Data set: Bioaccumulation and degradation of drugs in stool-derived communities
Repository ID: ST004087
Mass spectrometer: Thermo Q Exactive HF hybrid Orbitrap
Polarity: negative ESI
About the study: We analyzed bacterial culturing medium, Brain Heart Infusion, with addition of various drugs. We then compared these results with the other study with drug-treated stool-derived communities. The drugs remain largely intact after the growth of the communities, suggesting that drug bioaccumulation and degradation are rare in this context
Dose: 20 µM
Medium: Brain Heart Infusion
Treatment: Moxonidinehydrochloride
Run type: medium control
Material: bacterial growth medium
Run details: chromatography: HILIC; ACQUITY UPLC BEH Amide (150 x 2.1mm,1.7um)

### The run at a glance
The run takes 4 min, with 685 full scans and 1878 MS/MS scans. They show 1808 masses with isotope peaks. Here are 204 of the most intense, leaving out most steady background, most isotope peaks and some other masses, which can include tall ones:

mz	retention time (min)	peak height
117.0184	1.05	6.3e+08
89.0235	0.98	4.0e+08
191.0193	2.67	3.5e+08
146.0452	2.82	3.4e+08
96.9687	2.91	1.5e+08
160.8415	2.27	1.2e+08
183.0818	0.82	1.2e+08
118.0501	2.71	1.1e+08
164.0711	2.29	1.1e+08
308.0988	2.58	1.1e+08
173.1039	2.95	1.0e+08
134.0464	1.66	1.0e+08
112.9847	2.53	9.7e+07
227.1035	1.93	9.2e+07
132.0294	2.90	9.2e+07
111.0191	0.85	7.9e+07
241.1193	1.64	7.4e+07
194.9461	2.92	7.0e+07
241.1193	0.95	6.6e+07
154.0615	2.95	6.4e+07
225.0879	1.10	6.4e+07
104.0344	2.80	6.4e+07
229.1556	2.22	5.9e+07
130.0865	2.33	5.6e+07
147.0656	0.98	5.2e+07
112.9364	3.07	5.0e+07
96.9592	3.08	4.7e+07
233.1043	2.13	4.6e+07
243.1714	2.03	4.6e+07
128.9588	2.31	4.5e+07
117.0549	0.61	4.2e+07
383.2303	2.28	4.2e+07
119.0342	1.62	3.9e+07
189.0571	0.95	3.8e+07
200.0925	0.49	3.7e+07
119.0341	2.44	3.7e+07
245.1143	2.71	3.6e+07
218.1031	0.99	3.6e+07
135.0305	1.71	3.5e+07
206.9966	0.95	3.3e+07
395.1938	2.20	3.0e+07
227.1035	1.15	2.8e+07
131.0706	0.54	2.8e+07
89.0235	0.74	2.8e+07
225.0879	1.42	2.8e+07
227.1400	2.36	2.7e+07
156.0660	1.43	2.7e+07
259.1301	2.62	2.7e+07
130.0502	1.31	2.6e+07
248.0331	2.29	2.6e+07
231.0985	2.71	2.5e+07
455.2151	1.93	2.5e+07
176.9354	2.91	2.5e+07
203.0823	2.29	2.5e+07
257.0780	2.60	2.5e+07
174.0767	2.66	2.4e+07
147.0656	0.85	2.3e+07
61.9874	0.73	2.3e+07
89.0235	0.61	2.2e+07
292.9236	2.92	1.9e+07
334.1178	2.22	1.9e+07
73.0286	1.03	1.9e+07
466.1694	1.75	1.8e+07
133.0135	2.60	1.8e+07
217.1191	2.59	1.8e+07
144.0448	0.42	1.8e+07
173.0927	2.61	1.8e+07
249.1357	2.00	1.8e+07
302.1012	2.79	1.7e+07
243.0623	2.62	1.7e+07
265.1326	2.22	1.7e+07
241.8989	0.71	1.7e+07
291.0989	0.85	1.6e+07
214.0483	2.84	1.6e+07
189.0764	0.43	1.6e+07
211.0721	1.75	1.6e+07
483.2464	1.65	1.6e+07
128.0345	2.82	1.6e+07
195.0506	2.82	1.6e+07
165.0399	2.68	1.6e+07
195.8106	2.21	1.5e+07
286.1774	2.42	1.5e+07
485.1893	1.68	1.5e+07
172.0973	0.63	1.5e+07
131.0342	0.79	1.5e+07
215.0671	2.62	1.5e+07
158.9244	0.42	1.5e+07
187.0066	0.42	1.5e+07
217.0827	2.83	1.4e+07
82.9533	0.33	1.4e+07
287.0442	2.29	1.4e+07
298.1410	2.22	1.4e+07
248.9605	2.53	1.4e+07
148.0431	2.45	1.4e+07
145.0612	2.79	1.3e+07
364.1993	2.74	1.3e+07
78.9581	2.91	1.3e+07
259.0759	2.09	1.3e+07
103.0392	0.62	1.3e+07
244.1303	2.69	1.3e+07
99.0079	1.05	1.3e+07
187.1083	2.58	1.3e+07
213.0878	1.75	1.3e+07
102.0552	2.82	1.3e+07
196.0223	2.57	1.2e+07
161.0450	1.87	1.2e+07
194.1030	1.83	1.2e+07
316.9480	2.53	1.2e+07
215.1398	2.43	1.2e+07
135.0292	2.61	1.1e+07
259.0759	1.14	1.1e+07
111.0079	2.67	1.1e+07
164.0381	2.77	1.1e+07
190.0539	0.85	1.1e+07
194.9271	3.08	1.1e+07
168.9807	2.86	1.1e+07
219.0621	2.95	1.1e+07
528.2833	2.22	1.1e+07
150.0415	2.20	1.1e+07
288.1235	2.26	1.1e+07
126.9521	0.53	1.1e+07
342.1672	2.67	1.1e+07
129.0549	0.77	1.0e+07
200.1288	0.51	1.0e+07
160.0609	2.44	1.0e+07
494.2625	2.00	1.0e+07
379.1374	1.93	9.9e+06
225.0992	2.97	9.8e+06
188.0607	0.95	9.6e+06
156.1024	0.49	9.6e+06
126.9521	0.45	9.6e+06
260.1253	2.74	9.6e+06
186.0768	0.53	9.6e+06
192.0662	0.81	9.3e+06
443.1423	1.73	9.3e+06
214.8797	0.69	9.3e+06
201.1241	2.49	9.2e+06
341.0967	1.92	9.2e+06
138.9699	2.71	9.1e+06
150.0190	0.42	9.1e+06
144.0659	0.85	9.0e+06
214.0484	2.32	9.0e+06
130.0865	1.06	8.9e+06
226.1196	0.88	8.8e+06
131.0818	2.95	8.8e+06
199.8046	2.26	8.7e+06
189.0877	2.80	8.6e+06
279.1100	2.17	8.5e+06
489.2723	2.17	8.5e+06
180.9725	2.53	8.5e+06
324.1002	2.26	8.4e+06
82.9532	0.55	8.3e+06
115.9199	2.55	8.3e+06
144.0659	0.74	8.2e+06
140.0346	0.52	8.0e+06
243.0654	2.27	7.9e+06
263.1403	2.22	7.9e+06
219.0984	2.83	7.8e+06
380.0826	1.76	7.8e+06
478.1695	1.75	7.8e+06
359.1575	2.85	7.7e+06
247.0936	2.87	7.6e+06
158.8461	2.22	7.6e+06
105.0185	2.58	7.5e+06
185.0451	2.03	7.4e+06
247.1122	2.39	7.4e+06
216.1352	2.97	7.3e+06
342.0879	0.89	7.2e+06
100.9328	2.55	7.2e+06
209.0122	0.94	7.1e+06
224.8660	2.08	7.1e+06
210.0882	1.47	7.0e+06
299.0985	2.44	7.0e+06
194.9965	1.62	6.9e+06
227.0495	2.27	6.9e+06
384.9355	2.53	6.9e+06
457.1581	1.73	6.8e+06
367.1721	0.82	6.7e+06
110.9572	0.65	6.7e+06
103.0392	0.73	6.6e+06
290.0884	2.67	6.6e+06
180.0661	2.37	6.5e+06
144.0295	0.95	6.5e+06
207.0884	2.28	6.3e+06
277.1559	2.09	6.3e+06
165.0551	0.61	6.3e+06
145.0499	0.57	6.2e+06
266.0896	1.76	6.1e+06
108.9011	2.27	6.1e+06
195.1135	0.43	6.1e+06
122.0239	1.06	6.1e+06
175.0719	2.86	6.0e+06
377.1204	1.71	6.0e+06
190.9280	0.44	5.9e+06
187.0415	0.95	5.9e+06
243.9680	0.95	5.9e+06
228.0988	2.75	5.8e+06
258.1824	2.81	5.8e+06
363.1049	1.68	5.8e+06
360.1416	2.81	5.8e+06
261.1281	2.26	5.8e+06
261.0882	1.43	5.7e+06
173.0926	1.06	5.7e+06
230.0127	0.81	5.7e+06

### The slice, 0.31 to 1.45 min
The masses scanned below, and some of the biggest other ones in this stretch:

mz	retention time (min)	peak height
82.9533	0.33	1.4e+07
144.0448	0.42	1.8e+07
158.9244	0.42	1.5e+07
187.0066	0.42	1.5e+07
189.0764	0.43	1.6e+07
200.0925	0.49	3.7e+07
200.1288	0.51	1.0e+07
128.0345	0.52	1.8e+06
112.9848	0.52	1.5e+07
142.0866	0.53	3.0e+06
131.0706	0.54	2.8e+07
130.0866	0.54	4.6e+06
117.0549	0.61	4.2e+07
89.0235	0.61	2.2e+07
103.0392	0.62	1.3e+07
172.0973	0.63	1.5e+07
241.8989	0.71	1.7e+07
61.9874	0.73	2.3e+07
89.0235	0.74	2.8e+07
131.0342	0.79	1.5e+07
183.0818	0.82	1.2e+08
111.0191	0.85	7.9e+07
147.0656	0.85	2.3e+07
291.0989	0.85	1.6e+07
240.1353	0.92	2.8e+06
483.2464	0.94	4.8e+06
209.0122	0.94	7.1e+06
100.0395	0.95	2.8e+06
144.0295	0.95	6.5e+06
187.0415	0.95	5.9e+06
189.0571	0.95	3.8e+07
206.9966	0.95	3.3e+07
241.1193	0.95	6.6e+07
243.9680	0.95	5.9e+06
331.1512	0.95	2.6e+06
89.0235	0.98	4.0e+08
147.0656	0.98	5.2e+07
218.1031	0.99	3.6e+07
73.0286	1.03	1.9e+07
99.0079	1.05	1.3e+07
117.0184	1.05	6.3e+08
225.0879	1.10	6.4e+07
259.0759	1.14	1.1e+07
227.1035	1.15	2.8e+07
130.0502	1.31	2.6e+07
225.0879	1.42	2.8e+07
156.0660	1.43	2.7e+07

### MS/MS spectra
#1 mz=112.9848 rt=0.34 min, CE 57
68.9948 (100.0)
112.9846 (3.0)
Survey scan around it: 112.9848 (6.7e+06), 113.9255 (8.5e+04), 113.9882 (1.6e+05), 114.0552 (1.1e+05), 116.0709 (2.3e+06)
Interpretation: Likely Trifluoroacetic acid, O=C(O)C(F)(F)F (C2HF3O2, [M-H]-). This scan alone may not settle the call.
Peaks: m/z 68.9948 CF3- (loss of CO2); m/z 112.9846 C2F3O2- (precursor)
Structure candidates for C2HF3O2 [M-H]-, most likely first: Trifluoroacetic acid, O=C(O)C(F)(F)F: 0.78; none of these: 0.22

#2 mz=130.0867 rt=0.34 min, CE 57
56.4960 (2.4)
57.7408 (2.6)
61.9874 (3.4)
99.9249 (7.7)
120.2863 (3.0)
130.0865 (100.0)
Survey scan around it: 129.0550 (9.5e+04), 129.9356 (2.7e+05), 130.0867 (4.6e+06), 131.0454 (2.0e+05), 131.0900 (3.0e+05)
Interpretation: Best ion formula, uncertain: C6H12NO2-. This scan alone may not settle the call.

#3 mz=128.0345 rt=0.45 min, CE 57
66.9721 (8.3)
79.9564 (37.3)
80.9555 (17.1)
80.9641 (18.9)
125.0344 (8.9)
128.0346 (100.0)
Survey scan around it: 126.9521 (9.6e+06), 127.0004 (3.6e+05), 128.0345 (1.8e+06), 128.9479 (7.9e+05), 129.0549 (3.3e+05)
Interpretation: Best ion formula, uncertain: C5H6NO3-.

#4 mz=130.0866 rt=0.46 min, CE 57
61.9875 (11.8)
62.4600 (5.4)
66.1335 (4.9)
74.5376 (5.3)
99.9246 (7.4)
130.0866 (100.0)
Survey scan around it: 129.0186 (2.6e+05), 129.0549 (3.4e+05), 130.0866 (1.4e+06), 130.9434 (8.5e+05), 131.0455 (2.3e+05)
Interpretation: Best ion formula, uncertain: C6H12NO2-. This scan alone may not settle the call.

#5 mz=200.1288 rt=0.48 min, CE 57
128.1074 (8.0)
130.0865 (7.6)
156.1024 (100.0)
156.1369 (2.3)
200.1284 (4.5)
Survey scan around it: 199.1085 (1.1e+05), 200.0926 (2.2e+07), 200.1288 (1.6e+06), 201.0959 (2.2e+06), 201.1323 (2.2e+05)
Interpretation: Likely formula C10H19NO3 ([M-H]-, ion C10H18NO3-). The spectrum may be mixed.
Peaks: m/z 128.1074 C7H14NO- (loss of C3H4O2); m/z 130.0865 C6H12NO2- (loss of C4H6O); m/z 156.1024 C8H14NO2- (loss of C2H4O); m/z 200.1284 C10H18NO3- (precursor)

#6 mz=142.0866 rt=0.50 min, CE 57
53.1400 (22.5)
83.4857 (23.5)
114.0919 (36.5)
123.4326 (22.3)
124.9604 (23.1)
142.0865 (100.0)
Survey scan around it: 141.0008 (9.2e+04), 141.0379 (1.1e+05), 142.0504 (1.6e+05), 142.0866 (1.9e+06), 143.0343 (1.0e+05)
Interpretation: Composition C7H12NO2-; not identified further. May be an in-source fragment.

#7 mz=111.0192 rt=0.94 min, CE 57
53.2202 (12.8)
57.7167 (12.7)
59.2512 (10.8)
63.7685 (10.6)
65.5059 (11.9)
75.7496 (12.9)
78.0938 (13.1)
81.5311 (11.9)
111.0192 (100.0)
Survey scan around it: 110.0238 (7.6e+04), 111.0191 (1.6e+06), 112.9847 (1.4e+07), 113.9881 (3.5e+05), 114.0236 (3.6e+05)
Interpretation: Best ion formula, uncertain: C4H3N2O2-. This scan alone may not settle the call.

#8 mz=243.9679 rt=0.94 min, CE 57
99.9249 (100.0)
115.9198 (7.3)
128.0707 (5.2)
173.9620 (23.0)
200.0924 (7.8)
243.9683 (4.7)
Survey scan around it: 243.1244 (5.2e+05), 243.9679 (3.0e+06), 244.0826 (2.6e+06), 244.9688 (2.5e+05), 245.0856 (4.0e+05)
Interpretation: Likely inorganic or metal-containing ion.

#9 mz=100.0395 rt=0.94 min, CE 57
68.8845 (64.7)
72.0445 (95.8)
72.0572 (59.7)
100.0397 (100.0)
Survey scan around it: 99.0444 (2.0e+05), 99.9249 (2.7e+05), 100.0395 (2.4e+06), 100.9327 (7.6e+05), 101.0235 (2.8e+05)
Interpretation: Composition C4H6NO2-; not identified further. May be an in-source fragment.

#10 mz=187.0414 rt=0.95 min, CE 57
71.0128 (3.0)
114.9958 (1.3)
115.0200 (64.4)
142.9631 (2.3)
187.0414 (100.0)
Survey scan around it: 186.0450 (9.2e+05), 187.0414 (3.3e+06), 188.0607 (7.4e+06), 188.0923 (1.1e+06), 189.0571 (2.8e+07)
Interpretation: Formula candidates: C5H9F2O5- 0.85. Top candidate: [M-H]- of C5H10F2O5.

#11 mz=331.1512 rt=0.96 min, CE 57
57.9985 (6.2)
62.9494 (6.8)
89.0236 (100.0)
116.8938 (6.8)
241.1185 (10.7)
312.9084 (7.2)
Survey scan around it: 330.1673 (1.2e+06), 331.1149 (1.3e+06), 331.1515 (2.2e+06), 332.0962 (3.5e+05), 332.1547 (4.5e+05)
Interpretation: Formula candidates: C14H23N2O7- 0.27.

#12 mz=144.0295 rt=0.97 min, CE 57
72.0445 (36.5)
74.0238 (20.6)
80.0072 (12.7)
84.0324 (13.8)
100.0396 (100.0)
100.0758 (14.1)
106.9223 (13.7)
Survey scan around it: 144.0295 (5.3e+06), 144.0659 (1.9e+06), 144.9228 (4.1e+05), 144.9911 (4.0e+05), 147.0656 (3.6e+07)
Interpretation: Likely formula C5H7NO4 ([M-H]-, ion C5H6NO4-).
Peaks: m/z 72.0445 C3H6NO- (loss of C2O3); m/z 74.0238 C2H4NO2- (loss of C3H2O2); m/z 100.0396 C4H6NO2- (loss of CO2)
Structure candidates for C5H7NO4 [M-H]-, most likely first: 2-(2-oxopropanoylamino)acetic acid, CC(=O)C(=O)NCC(=O)O: 0.18; 2-(oxaldehydoylamino)propanoic acid, CC(NC(=O)C=O)C(=O)O: 0.04; none of these: 0.78

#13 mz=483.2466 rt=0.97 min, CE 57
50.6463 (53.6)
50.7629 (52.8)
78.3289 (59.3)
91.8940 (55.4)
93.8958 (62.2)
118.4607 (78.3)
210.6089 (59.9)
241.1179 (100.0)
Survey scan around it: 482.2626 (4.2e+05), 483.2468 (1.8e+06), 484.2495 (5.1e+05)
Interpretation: Best ion formula, uncertain: C22H35N4O8-. Another ion of the same compound would help confirm this. Much of the strong signal is not assigned to this ion.

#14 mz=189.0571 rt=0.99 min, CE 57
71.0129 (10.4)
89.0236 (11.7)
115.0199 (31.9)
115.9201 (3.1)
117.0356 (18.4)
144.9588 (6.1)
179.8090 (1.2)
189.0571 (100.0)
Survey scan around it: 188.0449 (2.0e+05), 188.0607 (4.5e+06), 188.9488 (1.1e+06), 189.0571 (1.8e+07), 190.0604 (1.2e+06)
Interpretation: Not annotated.

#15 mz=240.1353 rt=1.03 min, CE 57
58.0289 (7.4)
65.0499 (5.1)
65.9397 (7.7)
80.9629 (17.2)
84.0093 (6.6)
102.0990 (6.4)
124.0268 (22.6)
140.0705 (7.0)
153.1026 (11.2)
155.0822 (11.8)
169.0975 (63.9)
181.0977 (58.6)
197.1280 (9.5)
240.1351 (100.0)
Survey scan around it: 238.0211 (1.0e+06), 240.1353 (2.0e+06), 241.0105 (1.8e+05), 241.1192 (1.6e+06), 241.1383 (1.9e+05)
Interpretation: [M-H]- of C11H19N3O3; a weak lead is CC(C)CC1NC(=O)C(CCC(N)=O)NC1=O or something close to it. Likely class: Carboxylic acids and derivatives.
Peaks: m/z 58.0289 C2H4NO-; m/z 84.0093 C3H2NO2-; m/z 140.0705 C7H10NO2-; m/z 153.1026 C8H13N2O- (loss of C3H5NO2); m/z 155.0822 C7H11N2O2- (loss of C4H7NO); m/z 169.0975 C8H13N2O2- (loss of C3H5NO); m/z 181.0977 C9H13N2O2- (loss of C2H5NO); m/z 197.1280 C10H17N2O2- (loss of HNCO); m/z 240.1351 C11H18N3O3- (precursor)

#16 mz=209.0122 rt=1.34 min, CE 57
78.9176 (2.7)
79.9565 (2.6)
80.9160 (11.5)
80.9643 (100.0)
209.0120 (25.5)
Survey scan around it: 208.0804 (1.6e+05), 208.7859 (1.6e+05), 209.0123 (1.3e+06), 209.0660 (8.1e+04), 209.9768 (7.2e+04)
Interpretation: Likely formula C6H10O6S ([M-H]-, ion C6H9O6S-).
Peaks: m/z 80.9643 HO3S-; m/z 209.0120 C6H9O6S- (precursor)
Structure candidates for C6H10O6S [M-H]-, most likely first: CCOC(=O)C(=O)CCS(=O)(=O)O (in silico): 0.08; 1-methoxy-1,4-dioxopentane-3-sulfonic acid, COC(=O)CC(C(C)=O)S(=O)(=O)O: 0.03; none of these: 0.89

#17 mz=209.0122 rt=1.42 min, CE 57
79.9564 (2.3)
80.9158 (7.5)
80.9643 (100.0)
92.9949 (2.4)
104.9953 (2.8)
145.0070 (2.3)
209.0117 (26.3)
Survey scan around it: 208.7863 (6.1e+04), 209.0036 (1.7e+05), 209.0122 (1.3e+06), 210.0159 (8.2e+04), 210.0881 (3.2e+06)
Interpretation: Likely formula C6H10O6S ([M-H]-, ion C6H9O6S-).
Peaks: m/z 80.9643 HO3S-; m/z 209.0117 C6H9O6S- (precursor)
Structure candidates for C6H10O6S [M-H]-, most likely first: CCOC(=O)C(=O)CCS(=O)(=O)O (in silico): 0.08; 1-methoxy-1,4-dioxopentane-3-sulfonic acid, COC(=O)CC(C(C)=O)S(=O)(=O)O: 0.03; none of these: 0.89

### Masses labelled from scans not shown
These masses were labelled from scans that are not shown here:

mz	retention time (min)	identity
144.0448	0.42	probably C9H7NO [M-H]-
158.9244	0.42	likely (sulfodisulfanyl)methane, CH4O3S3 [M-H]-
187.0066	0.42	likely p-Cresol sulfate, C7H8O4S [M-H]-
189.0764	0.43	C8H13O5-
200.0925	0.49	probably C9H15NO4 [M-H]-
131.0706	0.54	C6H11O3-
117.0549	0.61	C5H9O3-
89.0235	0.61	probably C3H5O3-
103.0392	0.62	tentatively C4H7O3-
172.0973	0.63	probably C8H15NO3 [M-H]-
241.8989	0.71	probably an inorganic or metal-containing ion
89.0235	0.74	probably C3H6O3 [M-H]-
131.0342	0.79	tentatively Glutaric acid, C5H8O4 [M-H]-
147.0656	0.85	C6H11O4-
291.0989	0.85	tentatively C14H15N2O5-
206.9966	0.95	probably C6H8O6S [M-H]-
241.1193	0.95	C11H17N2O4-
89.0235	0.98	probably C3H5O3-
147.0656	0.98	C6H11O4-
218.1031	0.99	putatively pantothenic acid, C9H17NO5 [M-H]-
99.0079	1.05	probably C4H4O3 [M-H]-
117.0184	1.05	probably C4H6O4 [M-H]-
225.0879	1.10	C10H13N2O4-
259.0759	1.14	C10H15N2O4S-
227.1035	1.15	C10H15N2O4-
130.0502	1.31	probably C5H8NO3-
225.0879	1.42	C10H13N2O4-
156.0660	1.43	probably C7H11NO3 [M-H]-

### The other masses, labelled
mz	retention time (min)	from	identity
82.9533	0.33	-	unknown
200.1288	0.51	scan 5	probably C10H19NO3 [M-H]- (the spectrum may be mixed)
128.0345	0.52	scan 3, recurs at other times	tentatively C5H6NO3- (perhaps background, or a peak's tail)
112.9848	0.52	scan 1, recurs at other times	likely Trifluoroacetic acid, C2HF3O2 [M-H]-, usually a lab contaminant (perhaps background, or a peak's tail)
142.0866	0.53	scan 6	probably C7H12NO2-
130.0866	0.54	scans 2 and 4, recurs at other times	tentatively C6H12NO2- (perhaps background, or a peak's tail)
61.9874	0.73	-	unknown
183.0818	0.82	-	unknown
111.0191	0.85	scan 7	tentatively C4H3N2O2-
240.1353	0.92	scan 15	tentatively CC(C)CC1NC(=O)C(CCC(N)=O)NC1=O or an isomer, C11H19N3O3 [M-H]-
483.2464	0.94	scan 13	tentatively C22H35N4O8- (the spectrum may be mixed)
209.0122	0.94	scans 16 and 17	probably C6H10O6S [M-H]-
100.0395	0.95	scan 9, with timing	C4H6NO2-, probably an in-source fragment of the molecule that gives 144.0295 (C5H7NO4)
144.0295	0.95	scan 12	probably C5H7NO4 [M-H]-
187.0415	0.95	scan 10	unknown
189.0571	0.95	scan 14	unknown
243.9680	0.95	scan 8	probably an inorganic or metal-containing ion
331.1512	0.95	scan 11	unknown
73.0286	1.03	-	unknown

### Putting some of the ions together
- At 0.95 min, 2 masses probably come from one molecule, C5H7NO4: 144.0295 [M-H]- and 100.0395 fragment.